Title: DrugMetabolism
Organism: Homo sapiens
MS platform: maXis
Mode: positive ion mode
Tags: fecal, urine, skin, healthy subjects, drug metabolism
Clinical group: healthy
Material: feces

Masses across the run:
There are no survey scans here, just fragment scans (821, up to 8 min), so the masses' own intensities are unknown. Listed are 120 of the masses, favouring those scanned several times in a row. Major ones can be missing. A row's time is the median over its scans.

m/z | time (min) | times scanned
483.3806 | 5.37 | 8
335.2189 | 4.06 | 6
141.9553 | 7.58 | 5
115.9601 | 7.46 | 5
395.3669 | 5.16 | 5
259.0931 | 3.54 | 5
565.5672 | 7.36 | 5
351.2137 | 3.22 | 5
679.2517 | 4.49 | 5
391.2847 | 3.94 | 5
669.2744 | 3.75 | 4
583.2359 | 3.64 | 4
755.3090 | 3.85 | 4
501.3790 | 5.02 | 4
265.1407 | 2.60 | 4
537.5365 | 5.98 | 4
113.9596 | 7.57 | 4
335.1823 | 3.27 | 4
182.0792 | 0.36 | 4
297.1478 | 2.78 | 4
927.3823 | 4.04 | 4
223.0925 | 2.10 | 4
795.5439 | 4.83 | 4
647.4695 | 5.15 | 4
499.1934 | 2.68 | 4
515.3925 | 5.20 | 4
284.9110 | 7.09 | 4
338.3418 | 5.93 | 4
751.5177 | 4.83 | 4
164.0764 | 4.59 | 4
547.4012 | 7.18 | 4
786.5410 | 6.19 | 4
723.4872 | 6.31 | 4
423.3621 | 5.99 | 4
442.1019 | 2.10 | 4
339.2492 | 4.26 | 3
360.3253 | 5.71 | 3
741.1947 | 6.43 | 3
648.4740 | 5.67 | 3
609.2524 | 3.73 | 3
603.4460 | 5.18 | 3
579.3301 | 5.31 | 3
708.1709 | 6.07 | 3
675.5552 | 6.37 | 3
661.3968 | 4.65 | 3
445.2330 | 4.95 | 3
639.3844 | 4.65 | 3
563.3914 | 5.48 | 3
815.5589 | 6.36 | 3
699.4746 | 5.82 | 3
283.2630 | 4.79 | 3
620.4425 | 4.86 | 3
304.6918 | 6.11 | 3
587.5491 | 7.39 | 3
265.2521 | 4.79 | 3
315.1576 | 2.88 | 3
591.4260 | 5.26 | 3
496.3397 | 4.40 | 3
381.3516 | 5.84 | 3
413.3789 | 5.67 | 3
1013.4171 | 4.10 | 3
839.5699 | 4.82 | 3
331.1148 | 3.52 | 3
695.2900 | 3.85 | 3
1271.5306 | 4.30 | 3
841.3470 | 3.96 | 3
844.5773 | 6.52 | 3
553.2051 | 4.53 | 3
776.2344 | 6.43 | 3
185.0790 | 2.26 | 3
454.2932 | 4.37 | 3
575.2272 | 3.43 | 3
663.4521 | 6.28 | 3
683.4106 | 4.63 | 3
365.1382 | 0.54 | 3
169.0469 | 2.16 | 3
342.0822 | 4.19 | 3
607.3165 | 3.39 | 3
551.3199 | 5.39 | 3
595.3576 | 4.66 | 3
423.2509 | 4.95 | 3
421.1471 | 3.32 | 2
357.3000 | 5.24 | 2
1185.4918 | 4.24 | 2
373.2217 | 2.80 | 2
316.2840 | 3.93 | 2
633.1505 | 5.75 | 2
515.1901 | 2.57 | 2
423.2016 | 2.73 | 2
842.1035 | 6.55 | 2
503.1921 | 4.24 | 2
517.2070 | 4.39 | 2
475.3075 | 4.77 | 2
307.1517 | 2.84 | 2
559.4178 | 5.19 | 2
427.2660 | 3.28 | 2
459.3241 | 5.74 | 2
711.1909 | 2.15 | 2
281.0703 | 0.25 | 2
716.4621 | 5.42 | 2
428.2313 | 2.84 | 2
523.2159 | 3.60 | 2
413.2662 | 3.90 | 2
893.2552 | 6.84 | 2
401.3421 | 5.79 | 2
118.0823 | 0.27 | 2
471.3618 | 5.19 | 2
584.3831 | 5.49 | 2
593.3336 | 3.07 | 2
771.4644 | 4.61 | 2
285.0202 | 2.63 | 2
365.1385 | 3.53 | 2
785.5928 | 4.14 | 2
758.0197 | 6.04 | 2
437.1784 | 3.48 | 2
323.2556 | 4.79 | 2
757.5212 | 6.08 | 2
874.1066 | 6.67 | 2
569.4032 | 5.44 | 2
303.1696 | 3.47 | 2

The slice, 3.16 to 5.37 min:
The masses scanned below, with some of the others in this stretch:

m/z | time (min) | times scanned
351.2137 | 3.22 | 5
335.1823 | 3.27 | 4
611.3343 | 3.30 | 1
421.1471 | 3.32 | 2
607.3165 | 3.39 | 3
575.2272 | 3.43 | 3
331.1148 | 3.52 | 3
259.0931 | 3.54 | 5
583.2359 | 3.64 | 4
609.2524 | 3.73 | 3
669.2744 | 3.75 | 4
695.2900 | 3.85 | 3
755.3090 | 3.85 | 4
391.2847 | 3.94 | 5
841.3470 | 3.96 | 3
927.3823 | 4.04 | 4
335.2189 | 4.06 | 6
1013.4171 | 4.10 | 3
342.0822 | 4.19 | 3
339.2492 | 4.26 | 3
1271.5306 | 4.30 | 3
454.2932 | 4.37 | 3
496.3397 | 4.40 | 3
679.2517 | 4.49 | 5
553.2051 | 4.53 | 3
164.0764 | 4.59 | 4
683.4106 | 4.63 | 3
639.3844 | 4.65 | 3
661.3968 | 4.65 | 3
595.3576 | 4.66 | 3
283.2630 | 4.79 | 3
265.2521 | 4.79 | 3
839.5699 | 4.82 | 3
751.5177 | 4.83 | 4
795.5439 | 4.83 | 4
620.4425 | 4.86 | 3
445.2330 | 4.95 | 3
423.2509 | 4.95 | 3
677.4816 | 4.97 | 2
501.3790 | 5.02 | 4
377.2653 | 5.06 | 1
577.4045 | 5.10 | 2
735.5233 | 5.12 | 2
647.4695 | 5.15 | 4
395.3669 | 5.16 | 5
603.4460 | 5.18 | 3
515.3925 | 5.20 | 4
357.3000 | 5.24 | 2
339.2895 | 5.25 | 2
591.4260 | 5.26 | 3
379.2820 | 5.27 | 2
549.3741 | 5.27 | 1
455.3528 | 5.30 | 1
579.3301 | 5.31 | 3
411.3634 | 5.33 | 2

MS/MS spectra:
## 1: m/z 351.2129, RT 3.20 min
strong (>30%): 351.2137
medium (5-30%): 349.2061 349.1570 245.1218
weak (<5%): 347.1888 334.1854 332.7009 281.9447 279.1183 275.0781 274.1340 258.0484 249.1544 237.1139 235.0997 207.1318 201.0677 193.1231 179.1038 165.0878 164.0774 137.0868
Tentative composition C18H32NaO5+. This scan alone may not settle the call.

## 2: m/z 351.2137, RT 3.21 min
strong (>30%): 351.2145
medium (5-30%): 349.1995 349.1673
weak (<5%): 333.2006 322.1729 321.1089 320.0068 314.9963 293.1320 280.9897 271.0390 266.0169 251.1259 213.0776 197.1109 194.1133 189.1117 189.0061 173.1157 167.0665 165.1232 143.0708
Tentative composition C18H32NaO5+. This scan alone may not settle the call.

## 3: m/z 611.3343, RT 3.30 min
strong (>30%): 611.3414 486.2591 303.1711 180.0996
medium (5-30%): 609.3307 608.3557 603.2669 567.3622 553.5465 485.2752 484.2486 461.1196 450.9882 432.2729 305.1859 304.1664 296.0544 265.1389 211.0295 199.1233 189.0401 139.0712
Tentative composition C33H45N4O7+. What was isolated is the M+2 isotope of that ion.

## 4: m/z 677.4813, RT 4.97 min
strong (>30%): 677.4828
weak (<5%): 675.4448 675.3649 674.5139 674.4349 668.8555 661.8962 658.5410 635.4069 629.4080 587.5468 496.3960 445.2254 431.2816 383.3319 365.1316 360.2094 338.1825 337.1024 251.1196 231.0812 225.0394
Composition C34H70NaO11+; not identified further. This ion alone may not settle the call.

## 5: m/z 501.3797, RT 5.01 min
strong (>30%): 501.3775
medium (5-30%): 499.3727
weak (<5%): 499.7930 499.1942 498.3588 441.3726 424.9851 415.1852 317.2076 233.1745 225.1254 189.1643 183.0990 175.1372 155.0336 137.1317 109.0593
Tentative composition C26H54NaO7+. This ion alone may not settle the call.

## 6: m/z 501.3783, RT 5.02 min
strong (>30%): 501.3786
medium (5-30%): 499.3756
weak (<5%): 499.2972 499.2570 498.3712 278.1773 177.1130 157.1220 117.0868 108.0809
Tentative composition C26H54NaO7+. This ion alone may not settle the call.

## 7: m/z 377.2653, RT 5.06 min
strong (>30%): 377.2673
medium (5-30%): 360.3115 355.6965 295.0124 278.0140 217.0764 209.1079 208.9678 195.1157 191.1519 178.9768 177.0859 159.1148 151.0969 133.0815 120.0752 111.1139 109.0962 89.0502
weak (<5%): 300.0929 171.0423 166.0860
Tentative composition C23H37O4+. The call may need more than this one scan.

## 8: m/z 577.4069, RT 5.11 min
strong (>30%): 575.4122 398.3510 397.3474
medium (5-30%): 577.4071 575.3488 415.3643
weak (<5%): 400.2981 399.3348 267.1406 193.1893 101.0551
Tentative composition C34H57O7+. This scan alone may not settle the call.
Structure candidates for C34H56O7 [M+H]+, most likely first: CC1CCC2(CC3CC4C5CCC6CC(OC7OC(CO)C(O)C(O)C7O)CCC6(C)C5CCC4(C)C3C2C)OC1, p=0.16 | CC(C)C(C)CCC(C)C1CCC2C3CC=C4CC(OC5OC(CO)C(O)C(O)C5O)CCC4(C)C3C(=O)CC12C, p=0.10 | other, p=0.74
Annotated peaks: 397.3474: C28H45O+ | 577.4071: C34H57O7+ (precursor)

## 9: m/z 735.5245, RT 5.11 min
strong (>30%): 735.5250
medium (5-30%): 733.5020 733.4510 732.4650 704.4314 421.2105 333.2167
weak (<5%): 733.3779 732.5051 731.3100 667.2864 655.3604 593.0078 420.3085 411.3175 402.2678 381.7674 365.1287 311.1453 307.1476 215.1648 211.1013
Tentative composition C37H76NaO12+. This ion alone may not settle the call.

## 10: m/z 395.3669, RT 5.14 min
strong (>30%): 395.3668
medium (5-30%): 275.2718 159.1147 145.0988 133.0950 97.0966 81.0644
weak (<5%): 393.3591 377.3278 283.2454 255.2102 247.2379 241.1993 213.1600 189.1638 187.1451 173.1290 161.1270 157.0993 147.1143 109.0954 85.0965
Tentative composition C29H47+.

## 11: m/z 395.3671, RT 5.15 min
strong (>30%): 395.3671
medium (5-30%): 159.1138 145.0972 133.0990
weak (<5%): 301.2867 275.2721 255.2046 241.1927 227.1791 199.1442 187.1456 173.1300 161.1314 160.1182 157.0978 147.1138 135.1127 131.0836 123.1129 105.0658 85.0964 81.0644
Tentative composition C29H47+. This scan alone may not settle the call.

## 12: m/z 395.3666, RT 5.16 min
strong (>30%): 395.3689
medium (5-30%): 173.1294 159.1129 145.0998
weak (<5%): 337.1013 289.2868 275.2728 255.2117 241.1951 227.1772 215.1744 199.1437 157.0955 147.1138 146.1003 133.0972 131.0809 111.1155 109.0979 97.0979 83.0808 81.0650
Tentative composition C29H47+.

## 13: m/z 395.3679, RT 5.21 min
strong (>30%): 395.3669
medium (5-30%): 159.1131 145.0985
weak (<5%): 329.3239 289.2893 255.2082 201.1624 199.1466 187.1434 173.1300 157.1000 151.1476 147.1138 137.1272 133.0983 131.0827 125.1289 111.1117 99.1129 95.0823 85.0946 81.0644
Tentative composition C29H47+. This scan alone may not settle the call.

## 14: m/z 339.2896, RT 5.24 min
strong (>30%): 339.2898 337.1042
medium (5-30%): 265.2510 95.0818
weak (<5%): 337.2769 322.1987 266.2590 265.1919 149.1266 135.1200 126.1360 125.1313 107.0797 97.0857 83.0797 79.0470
Composition C21H39O3+; not identified further. This ion alone may not settle the call.

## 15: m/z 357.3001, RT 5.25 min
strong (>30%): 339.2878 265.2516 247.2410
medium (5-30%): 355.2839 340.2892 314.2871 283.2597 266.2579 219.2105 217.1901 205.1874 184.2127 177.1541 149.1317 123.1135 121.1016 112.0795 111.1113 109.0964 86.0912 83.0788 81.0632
Ion C21H41O4+, likely [M+H]+ of C21H40O4; structure open. This scan alone may not settle the call.
Annotated peaks: 121.1016: C9H13+ | 149.1317: C11H17+ | 247.2410: C18H31+ | 265.2516: C18H33O+ (C3H8O3 lost) | 283.2597: C18H35O2+ (C3H6O2 lost) | 339.2878: C21H39O3+ (H2O lost)

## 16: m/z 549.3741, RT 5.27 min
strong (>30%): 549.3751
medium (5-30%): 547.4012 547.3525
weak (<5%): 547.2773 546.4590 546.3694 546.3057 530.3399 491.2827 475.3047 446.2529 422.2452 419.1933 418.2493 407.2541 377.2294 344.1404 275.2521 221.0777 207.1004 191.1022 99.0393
Tentative composition C32H53O7+. This scan alone may not settle the call.

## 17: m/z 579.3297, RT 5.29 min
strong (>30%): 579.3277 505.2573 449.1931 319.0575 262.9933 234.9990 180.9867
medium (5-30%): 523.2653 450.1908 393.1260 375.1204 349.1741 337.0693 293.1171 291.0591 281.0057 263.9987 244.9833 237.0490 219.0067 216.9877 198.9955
Tentative composition C28H52O10P+.
Annotated peaks: 216.9877: C7H6O6P+ | 237.0490: C8H14O6P+ | 244.9833: C8H6O7P+ | 262.9933: C8H8O8P+ | 291.0591: C11H16O7P+ | 293.1171: C19H17O3+ | 337.0693: C12H18O9P+ | 349.1741: C16H30O6P+ | 393.1260: C16H26O9P+ | 449.1931: C20H34O9P+ | 505.2573: C24H42O9P+ (C4H10O lost) | 523.2653: C24H44O10P+ (C4H8 lost) | 579.3277: C28H52O10P+ (precursor)

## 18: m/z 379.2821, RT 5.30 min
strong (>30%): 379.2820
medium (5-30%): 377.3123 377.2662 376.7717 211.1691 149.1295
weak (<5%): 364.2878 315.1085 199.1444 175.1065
Elutes with scan 15, and together they fit one molecule, C21H40O4, as [M+H]+ there and [M+Na]+ here. That would make the ion C21H40NaO4+.

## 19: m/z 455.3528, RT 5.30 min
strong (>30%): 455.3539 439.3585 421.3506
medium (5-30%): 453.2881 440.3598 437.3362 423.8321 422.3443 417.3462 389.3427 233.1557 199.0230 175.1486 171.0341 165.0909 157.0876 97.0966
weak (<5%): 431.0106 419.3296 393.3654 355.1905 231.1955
Tentative composition C30H47O3+.

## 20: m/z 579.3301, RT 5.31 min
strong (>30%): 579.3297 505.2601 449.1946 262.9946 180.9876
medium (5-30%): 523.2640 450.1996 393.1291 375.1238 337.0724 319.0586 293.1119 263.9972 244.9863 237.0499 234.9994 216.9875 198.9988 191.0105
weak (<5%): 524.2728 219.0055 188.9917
Tentative composition C28H52O10P+.
Annotated peaks: 180.9876: C4H6O6P+ | 198.9988: C4H8O7P+ | 216.9875: C7H6O6P+ | 237.0499: C8H14O6P+ | 293.1119: C12H22O6P+ | 393.1291: C16H26O9P+ | 449.1946: C20H34O9P+ | 523.2640: C24H44O10P+ (C4H8 lost) | 579.3297: C28H52O10P+ (precursor)

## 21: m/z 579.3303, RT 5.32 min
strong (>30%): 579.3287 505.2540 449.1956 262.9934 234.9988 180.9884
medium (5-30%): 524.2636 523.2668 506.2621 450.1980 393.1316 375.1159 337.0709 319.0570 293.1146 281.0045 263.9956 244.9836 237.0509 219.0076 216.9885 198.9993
Tentative composition C28H52O10P+.
Annotated peaks: 180.9884: C4H6O6P+ | 198.9993: C4H8O7P+ | 216.9885: C7H6O6P+ | 234.9988: C7H8O7P+ | 237.0509: C8H14O6P+ | 244.9836: C8H6O7P+ | 262.9934: C8H8O8P+ | 393.1316: C16H26O9P+ | 449.1956: C20H34O9P+ | 505.2540: C24H42O9P+ (C4H10O lost) | 523.2668: C24H44O10P+ (C4H8 lost) | 579.3287: C28H52O10P+ (precursor)

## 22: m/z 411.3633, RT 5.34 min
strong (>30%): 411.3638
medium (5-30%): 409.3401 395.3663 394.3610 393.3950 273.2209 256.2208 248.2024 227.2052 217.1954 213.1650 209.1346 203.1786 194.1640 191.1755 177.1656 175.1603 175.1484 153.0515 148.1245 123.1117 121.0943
Tentative composition C29H47O+. This scan alone may not settle the call. Some main peaks are unassigned, so the spectrum may be mixed.

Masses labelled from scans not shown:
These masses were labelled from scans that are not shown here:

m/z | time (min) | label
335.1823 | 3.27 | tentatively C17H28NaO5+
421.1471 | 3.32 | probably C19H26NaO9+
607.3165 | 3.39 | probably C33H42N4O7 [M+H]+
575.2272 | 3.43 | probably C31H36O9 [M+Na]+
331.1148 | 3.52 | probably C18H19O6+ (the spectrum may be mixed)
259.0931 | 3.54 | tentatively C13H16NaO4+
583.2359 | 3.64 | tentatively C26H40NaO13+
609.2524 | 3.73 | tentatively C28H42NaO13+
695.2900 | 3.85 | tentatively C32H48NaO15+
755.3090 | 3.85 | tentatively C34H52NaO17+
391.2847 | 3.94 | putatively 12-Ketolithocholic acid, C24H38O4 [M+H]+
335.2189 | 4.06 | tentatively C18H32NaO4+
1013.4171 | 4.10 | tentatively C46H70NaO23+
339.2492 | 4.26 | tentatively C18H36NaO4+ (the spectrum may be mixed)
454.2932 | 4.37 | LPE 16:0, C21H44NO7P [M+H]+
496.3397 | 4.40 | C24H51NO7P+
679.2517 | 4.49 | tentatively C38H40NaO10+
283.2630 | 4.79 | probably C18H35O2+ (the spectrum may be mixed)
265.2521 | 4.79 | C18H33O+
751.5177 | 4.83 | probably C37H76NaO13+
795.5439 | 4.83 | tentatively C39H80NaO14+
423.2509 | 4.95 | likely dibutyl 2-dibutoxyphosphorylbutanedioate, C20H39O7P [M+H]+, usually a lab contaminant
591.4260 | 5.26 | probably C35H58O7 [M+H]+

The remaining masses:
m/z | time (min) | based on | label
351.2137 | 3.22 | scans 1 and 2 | tentatively C18H32NaO5+
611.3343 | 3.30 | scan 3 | perhaps an isotope peak of C33H45N4O7+
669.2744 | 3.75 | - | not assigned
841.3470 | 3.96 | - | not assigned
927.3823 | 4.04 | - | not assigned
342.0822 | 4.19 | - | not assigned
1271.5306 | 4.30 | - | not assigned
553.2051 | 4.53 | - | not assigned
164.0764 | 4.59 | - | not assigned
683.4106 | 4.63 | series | probably a PEG-type polymer or detergent, one of a series with steps of C2H4O
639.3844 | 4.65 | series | probably a PEG-type polymer or detergent, one of a series with steps of C2H4O
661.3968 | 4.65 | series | probably a PEG-type polymer or detergent, one of a series with steps of C2H4O
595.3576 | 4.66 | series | probably a PEG-type polymer or detergent, one of a series with steps of C2H4O
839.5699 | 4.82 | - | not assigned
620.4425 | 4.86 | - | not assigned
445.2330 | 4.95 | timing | probably [M+Na]+ of the molecule that gives 423.2509 (likely dibutyl 2-dibutoxyphosphorylbutanedioate), usually a lab contaminant
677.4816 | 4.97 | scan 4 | probably C34H70NaO11+
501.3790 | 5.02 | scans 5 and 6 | tentatively C26H54NaO7+
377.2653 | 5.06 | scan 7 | tentatively C23H37O4+
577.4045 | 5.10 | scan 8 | tentatively C34H57O7+
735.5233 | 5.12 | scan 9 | tentatively C37H76NaO12+, in a PEG-type series, so probably a contaminant
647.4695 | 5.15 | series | probably a PEG-type polymer or detergent, one of a series with steps of C2H4O
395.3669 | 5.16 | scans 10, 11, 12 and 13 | tentatively C29H47+
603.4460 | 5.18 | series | probably a PEG-type polymer or detergent, one of a series with steps of C2H4O
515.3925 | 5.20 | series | probably a PEG-type polymer or detergent, one of a series with steps of C2H4O
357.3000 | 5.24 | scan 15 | probably C21H40O4 [M+H]+
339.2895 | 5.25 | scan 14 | probably C21H39O3+
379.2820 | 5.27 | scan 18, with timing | probably [M+Na]+ of the molecule that gives 357.3000 (C21H40O4)
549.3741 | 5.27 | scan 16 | tentatively C32H53O7+
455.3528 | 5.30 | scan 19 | tentatively C30H47O3+
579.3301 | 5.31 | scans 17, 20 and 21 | tentatively C28H52O10P+
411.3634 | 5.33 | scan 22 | tentatively C29H47O+ (the spectrum may be mixed)

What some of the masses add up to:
- At 4.95 min, 2 masses probably come from one molecule, likely dibutyl 2-dibutoxyphosphorylbutanedioate (C20H39O7P), usually a lab contaminant: 423.2509 [M+H]+ and 445.2330 [M+Na]+.
- At 5.24 min, 2 masses probably come from one molecule, C21H40O4: 357.3000 [M+H]+ and 379.2820 [M+Na]+.